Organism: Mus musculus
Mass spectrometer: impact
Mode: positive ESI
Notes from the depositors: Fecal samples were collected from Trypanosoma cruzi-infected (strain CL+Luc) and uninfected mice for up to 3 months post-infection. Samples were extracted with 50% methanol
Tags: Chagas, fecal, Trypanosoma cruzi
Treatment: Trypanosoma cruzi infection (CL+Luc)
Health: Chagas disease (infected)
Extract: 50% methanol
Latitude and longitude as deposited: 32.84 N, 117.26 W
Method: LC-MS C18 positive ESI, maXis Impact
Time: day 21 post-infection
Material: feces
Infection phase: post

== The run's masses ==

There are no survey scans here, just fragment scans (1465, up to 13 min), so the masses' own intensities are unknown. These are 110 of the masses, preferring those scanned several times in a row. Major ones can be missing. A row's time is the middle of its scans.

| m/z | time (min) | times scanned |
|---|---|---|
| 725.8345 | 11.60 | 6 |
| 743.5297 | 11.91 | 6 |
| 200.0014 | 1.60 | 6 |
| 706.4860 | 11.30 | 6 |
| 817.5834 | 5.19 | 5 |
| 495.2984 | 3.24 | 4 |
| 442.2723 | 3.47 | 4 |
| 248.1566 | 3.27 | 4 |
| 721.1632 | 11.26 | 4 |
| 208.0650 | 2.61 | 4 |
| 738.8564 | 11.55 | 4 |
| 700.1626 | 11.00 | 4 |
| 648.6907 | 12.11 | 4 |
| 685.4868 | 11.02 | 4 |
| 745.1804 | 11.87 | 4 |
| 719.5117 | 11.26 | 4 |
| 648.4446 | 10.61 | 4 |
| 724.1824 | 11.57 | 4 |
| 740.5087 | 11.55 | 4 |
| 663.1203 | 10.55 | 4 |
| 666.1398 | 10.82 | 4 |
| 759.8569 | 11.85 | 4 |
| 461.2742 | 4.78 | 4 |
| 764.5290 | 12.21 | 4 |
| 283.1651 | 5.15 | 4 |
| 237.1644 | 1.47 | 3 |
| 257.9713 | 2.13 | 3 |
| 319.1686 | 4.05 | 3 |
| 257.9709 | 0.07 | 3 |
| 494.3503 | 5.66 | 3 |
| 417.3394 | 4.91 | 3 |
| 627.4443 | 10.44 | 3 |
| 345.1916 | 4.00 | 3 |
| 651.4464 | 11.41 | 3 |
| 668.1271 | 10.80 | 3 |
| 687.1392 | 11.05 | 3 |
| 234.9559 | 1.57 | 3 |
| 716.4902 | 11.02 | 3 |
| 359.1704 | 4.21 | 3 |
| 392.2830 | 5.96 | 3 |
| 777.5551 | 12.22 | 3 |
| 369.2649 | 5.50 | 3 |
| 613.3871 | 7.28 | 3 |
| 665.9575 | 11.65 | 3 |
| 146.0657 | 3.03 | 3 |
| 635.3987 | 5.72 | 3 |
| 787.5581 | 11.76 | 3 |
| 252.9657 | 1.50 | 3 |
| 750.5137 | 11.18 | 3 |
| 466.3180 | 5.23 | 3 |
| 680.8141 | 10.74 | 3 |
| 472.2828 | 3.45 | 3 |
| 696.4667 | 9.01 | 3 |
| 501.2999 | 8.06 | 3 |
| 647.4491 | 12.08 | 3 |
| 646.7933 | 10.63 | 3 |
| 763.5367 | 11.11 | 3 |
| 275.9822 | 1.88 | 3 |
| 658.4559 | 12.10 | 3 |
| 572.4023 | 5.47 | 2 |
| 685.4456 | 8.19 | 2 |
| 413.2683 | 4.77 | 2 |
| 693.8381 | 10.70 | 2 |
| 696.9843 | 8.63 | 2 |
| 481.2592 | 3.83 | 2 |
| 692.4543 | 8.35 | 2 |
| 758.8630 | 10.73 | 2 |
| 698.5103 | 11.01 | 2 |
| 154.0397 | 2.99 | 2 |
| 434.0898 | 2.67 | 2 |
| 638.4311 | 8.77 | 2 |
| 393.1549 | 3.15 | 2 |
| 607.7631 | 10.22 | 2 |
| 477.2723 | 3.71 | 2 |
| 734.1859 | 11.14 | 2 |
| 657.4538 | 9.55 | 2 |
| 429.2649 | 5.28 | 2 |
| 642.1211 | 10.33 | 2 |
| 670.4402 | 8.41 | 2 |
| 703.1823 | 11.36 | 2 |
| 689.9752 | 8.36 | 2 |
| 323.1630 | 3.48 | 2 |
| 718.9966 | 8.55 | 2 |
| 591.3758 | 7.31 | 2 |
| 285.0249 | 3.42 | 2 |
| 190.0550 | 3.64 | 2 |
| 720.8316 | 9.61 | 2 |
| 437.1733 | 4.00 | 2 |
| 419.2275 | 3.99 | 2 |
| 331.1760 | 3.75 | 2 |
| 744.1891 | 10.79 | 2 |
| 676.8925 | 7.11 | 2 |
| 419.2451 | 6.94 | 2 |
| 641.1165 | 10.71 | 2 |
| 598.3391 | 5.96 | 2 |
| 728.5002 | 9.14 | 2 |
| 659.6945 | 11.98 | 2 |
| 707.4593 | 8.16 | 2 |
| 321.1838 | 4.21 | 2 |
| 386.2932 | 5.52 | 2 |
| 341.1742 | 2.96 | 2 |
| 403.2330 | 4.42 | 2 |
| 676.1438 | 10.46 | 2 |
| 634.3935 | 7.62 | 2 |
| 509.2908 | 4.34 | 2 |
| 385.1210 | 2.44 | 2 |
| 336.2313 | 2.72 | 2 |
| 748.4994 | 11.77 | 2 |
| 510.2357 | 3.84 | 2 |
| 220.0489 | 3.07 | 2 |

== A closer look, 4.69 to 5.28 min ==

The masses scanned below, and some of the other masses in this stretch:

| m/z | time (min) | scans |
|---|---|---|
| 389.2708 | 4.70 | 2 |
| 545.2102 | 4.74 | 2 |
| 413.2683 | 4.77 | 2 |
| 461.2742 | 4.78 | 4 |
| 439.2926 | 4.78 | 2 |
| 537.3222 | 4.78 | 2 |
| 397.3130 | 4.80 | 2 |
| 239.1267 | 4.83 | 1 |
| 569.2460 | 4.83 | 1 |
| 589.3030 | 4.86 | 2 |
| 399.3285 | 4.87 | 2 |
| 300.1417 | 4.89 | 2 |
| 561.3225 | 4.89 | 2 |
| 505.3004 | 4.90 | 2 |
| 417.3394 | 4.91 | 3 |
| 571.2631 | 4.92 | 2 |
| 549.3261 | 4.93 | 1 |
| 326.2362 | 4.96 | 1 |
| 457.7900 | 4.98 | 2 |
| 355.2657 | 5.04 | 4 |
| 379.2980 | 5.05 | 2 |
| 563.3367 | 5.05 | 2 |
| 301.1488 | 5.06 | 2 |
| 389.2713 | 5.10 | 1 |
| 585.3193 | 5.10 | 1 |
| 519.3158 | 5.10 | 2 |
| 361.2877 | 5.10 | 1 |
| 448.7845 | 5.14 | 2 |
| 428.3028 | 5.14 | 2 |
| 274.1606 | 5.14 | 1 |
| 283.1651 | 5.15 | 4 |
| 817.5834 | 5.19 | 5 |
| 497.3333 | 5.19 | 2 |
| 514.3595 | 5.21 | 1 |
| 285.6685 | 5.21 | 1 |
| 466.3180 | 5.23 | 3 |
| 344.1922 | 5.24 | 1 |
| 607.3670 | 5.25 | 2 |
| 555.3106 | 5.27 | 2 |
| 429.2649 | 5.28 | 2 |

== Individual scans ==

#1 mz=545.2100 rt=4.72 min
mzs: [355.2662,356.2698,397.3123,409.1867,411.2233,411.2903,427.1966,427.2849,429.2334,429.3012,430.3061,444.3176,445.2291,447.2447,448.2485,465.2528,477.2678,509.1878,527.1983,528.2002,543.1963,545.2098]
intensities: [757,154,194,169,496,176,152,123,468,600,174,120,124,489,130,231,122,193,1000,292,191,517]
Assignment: Losses from the precursor: H2O to 527.1983, 2 H2O to 509.1878, SO3 to 465.2528.

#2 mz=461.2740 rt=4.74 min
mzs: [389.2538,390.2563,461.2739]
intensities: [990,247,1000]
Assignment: C21H42NaO9+; most likely C21H42O9 as [M+Na]+. No structure assigned. Confidence 0.78.
Candidates for C21H42O9 [M+Na]+, with the chance of each:
CC(O)COC(C)COC(C)COC(C)COC(C)COC(C)COCCC(=O)O (24%)
CC(O)COC(C)COC(C)COC(C)COC(C)COC(C)COC(C)C(=O)O (in silico) (11%)
not listed (65%)

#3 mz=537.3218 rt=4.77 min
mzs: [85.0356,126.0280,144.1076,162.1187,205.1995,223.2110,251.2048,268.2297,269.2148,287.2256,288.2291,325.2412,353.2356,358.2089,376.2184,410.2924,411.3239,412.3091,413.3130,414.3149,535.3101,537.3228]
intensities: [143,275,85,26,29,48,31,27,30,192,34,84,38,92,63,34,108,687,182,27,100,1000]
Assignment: C25H49N2O8S+; most likely C25H48N2O8S as [M+H]+. No structure assigned. Confidence 0.89. Likely class: Fatty Acyls.
Candidates for C25H48N2O8S [M+H]+, with the chance of each:
C[N+](C)(C)CC(CC(=O)[O-])OC(=O)CCCCCCCCCCCCCCC(=O)NCCS(=O)(=O)O (in silico) (22%)
not listed (78%)
Fragment ions:
325.2412 C19H33O4+
358.2089 C18H32NO4S+
376.2184 C18H34NO5S+
411.3239 C23H43N2O4+
412.3091 C23H42NO5+
537.3228 C25H49N2O8S+ precursor

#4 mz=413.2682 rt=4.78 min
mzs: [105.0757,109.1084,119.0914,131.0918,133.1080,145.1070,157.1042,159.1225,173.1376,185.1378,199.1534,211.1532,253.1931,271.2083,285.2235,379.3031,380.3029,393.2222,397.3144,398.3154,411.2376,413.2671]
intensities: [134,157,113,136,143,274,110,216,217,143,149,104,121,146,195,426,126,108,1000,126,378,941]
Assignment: Tentative composition C24H38NaO4+. Some main peaks are unassigned, so the spectrum may be mixed.

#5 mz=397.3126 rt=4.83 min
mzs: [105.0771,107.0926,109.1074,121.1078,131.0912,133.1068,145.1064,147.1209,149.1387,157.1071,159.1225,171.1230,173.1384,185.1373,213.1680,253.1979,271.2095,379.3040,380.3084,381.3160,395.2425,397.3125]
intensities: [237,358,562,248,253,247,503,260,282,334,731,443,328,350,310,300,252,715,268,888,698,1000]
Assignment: Composition C27H41O2+; not identified further. This scan alone may not settle the call. Some main peaks are unassigned, so the spectrum may be mixed.

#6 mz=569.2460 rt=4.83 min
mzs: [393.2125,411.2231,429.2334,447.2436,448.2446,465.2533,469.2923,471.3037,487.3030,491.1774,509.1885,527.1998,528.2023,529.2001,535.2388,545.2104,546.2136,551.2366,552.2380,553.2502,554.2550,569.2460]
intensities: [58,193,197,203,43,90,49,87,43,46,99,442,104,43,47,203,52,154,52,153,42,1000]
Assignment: Losses from the precursor: H2O to 551.2366, C3H6 to 527.1998, C6H8O6 to 393.2125.

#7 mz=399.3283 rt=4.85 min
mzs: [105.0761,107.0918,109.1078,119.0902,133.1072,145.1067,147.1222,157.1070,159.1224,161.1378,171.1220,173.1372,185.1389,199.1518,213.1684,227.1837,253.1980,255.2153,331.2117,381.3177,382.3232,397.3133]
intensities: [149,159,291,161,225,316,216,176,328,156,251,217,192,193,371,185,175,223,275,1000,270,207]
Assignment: Tentative composition C27H43O2+. This scan alone may not settle the call. Some main peaks are unassigned, so the spectrum may be mixed.

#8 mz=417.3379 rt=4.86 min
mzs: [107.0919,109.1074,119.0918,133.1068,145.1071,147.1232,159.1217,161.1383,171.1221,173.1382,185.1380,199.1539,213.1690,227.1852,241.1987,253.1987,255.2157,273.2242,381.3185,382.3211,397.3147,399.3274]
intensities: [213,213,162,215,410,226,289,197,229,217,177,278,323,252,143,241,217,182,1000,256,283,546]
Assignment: C27H45O3+; most likely C27H44O3 as [M+H]+. No structure assigned. Some main peaks are unassigned, so the spectrum may be mixed.

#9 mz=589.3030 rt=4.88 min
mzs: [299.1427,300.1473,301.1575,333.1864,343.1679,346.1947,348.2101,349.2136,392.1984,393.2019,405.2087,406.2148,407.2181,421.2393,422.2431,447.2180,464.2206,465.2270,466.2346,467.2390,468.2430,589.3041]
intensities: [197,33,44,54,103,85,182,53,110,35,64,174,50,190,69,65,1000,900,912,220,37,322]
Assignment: C33H41N4O6+; most likely C33H40N4O6 as [M+H]+. No structure assigned. Confidence 0.87. Likely class: Tetrapyrroles and derivatives.
Candidates for C33H40N4O6 [M+H]+, with the chance of each:
CC=C1C(=CC2=NC(=Cc3[nH]c(CC4NC(=O)C(CC)=C4C)c(C)c3CCC(=O)O)C(CCC(=O)O)=C2C)NC(=O)C1C (in silico) (13%)
not listed (87%)
Fragment ions:
301.1575 C17H21N2O3+
333.1864 C23H25O2+
343.1679 C19H23N2O4+
346.1947 C22H24N3O+
348.2101 C22H26N3O+
392.1984 C23H26N3O3+
405.2087 C26H29O4+
406.2148 C24H28N3O3+
447.2180 C28H31O5+
465.2270 C28H33O6+
466.2346 C26H32N3O5+
589.3041 C33H41N4O6+ precursor

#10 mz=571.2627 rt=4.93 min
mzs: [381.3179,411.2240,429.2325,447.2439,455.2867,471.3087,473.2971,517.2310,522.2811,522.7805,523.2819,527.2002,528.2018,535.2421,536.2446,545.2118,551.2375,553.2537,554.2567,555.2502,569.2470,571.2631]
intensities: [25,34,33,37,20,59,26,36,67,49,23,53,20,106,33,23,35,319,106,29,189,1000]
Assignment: Losses from the precursor: H2O to 553.2537, 2 H2O to 535.2421, 3 H2O to 517.2310.

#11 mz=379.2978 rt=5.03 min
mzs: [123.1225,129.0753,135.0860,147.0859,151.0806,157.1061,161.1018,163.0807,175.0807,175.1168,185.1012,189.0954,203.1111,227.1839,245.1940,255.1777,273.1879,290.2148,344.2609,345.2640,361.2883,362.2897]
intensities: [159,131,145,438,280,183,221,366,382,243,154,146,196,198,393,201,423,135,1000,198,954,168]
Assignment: Tentative composition C22H39N2O3+. This scan alone may not settle the call. Some main peaks are unassigned, so the spectrum may be mixed.

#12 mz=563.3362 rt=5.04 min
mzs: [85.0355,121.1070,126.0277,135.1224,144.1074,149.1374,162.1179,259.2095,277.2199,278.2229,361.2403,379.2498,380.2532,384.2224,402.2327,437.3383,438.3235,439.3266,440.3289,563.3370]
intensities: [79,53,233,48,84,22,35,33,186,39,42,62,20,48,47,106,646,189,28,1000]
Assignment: C27H51N2O8S+; most likely C27H50N2O8S as [M+H]+. No structure assigned. Confidence 0.71.
Candidates for C27H50N2O8S [M+H]+, with the chance of each:
C[N+](C)(C)CC(CC(=O)[O-])OC(=O)CCCCCCCC=CCCCCCCCC(=O)NCCS(=O)(=O)O (in silico) (18%)
not listed (82%)
Fragment ions:
361.2403 C19H37O4S+
379.2498 C22H35O5+
384.2224 C20H34NO4S+
402.2327 C20H36NO5S+
437.3383 C25H45N2O4+
563.3370 C27H51N2O8S+ precursor

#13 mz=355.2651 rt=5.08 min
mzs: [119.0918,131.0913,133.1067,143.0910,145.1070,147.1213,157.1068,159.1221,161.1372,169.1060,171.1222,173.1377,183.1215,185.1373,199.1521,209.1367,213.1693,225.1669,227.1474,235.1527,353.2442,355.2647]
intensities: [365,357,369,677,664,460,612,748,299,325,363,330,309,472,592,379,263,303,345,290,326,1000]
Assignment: Composition C24H35O2+; not identified further. Some main peaks are unassigned, so the spectrum may be mixed.

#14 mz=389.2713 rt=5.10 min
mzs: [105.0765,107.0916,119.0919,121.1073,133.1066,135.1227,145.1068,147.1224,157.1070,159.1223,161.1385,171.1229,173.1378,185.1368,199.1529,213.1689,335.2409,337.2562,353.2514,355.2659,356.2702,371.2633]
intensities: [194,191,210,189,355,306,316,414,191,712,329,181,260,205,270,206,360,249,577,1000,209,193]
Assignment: Composition C24H37O4+; not identified further. Some main peaks are unassigned, so the spectrum may be mixed.

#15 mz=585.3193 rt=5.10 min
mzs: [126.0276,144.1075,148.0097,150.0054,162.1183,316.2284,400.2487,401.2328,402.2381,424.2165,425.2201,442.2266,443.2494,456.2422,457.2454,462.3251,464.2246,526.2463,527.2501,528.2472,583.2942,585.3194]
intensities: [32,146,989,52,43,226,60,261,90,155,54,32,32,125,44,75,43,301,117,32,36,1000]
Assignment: Appears at about the same time as scan 12, and together they fit one molecule, C27H50N2O8S, as [M+H]+ there and [M+Na]+ here. That would make the ion C27H50N2NaO8S+.
Candidates for C27H50N2O8S [M+Na]+, with the chance of each:
C[N+](C)(C)CC(CC(=O)[O-])OC(=O)CCCCCCCC=CCCCCCCCC(=O)NCCS(=O)(=O)O (in silico) (15%)
not listed (85%)
Fragment ions:
150.0054 C3H4NO6+
424.2165 C20H35NNaO5S+
526.2463 C24H41NNaO8S+
585.3194 C27H50N2NaO8S+ precursor

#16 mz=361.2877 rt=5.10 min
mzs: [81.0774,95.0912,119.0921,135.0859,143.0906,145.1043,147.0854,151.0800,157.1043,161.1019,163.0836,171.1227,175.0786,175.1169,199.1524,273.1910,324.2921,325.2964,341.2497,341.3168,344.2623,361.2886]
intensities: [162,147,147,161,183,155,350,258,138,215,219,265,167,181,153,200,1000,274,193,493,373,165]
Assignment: Composition C22H37N2O2+; not identified further. This scan alone may not settle the call. Some main peaks are unassigned, so the spectrum may be mixed.

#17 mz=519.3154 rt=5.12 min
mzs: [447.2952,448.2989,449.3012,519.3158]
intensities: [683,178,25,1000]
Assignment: C24H48NaO10+; most likely C24H48O10 as [M+Na]+. No structure assigned. Confidence 0.85. Likely class: Carboxylic acids and derivatives.
Candidates for C24H48O10 [M+Na]+, with the chance of each:
CC(O)COC(C)COC(C)COC(C)COC(C)COC(C)COC(C)COCCC(=O)O (22%)
CC(O)COC(C)COC(C)COC(C)COC(C)COC(C)COC(C)COC(C)C(=O)O (in silico) (4%)
CCCCCCCOCCOCCOCCOCCOCCOCCOCCOCCC(=O)O (3%)
CC(CO)OCC(C)OCC(C)OCC(C)OCC(C)OCC(C)OCC(C)OCCC(=O)O (in silico) (3%)
not listed (68%)

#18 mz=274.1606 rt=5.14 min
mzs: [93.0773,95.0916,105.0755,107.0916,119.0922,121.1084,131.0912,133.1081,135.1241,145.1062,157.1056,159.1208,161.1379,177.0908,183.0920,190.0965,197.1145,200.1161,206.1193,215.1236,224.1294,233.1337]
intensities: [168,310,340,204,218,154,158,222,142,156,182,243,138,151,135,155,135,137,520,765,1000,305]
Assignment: Not annotated.

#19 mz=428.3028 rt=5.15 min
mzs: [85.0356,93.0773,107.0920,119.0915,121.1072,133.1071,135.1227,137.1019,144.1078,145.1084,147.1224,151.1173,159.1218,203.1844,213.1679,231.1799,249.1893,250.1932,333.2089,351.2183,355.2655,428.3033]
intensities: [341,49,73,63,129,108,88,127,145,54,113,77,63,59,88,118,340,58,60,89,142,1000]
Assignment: Tentative composition C23H42NO6+. This scan alone may not settle the call.

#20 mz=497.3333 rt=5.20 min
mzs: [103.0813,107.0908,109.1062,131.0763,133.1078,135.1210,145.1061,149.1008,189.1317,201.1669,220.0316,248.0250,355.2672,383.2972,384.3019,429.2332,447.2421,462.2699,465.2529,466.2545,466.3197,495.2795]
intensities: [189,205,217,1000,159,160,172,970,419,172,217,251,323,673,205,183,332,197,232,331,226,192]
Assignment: Tentative composition C24H49O10+. This ion alone may not settle the call. Some main peaks are unassigned, so the spectrum may be mixed.

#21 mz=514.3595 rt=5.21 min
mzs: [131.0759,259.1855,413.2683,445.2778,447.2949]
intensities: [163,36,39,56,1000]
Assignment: C24H52NO10+; most likely C24H48O10 as [M+NH4]+. No structure assigned. This scan alone may not settle the call. Confidence 0.71.
Candidates for C24H48O10 [M+NH4]+, with the chance of each:
CC(O)COC(C)COC(C)COC(C)COC(C)COC(C)COC(C)COC(C)C(=O)O (in silico) (12%)
not listed (88%)
Fragment ions:
447.2949 C23H43O8+

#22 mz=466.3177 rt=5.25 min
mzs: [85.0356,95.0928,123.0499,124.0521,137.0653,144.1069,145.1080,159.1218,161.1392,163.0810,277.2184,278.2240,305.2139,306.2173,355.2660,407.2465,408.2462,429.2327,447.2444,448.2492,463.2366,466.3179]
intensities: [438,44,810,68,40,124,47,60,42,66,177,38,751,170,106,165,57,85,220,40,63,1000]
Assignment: Composition C26H44NO6+; not identified further.

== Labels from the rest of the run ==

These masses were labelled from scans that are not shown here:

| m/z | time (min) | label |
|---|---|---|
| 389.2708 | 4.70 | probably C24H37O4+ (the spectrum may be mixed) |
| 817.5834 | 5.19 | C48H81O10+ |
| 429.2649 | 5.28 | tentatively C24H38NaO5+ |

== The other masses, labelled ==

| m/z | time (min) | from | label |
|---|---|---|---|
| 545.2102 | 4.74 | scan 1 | unknown |
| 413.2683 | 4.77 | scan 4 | tentatively C24H38NaO4+ (the spectrum may be mixed) |
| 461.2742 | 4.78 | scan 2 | probably C21H42O9 [M+Na]+ |
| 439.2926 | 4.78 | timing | probably [M+H]+ of the molecule that gives 461.2742 (C21H42O9) |
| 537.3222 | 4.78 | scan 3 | probably C25H48N2O8S [M+H]+ |
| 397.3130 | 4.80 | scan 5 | probably C27H41O2+ (the spectrum may be mixed) |
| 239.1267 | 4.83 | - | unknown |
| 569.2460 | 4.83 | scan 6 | unknown |
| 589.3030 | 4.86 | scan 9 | probably C33H40N4O6 [M+H]+ |
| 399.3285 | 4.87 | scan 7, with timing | probably [M+H-H2O]+ of the molecule that gives 417.3394 (C27H44O3) |
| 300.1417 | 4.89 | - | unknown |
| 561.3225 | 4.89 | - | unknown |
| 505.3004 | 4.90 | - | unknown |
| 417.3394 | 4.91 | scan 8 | probably C27H44O3 [M+H]+ (the spectrum may be mixed) |
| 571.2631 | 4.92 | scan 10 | unknown |
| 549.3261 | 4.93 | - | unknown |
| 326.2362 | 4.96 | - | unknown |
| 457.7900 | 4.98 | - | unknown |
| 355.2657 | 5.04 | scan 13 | probably C24H35O2+ (the spectrum may be mixed) |
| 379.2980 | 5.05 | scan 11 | tentatively C22H39N2O3+ (the spectrum may be mixed) |
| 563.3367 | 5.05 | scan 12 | probably C27H50N2O8S [M+H]+ |
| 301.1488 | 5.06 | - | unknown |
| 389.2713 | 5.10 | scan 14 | probably C24H37O4+ (the spectrum may be mixed) |
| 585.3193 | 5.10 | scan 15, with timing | probably [M+Na]+ of the molecule that gives 563.3367 (C27H50N2O8S) |
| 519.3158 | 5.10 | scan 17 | probably C24H48O10 [M+Na]+ |
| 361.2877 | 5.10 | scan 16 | probably C22H37N2O2+ (the spectrum may be mixed) |
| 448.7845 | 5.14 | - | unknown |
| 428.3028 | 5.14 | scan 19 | tentatively C23H42NO6+ |
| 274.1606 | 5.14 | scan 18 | unknown |
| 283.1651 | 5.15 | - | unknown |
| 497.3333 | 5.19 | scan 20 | tentatively C24H49O10+ (the spectrum may be mixed) |
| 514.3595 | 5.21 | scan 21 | probably C24H48O10 [M+NH4]+ |
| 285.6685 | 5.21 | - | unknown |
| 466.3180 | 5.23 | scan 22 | probably C26H44NO6+ |
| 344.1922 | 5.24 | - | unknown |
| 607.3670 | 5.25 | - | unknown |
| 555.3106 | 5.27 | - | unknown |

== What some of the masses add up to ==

- At 4.78 min, 2 masses probably come from one molecule, C21H42O9: 461.2742 [M+Na]+ and 439.2926 [M+H]+.
- At 4.91 min, 2 masses probably come from one molecule, C27H44O3: 417.3394 [M+H]+ and 399.3285 [M+H-H2O]+.
- At 5.05 min, 2 masses probably come from one molecule, C27H50N2O8S: 563.3367 [M+H]+ and 585.3193 [M+Na]+.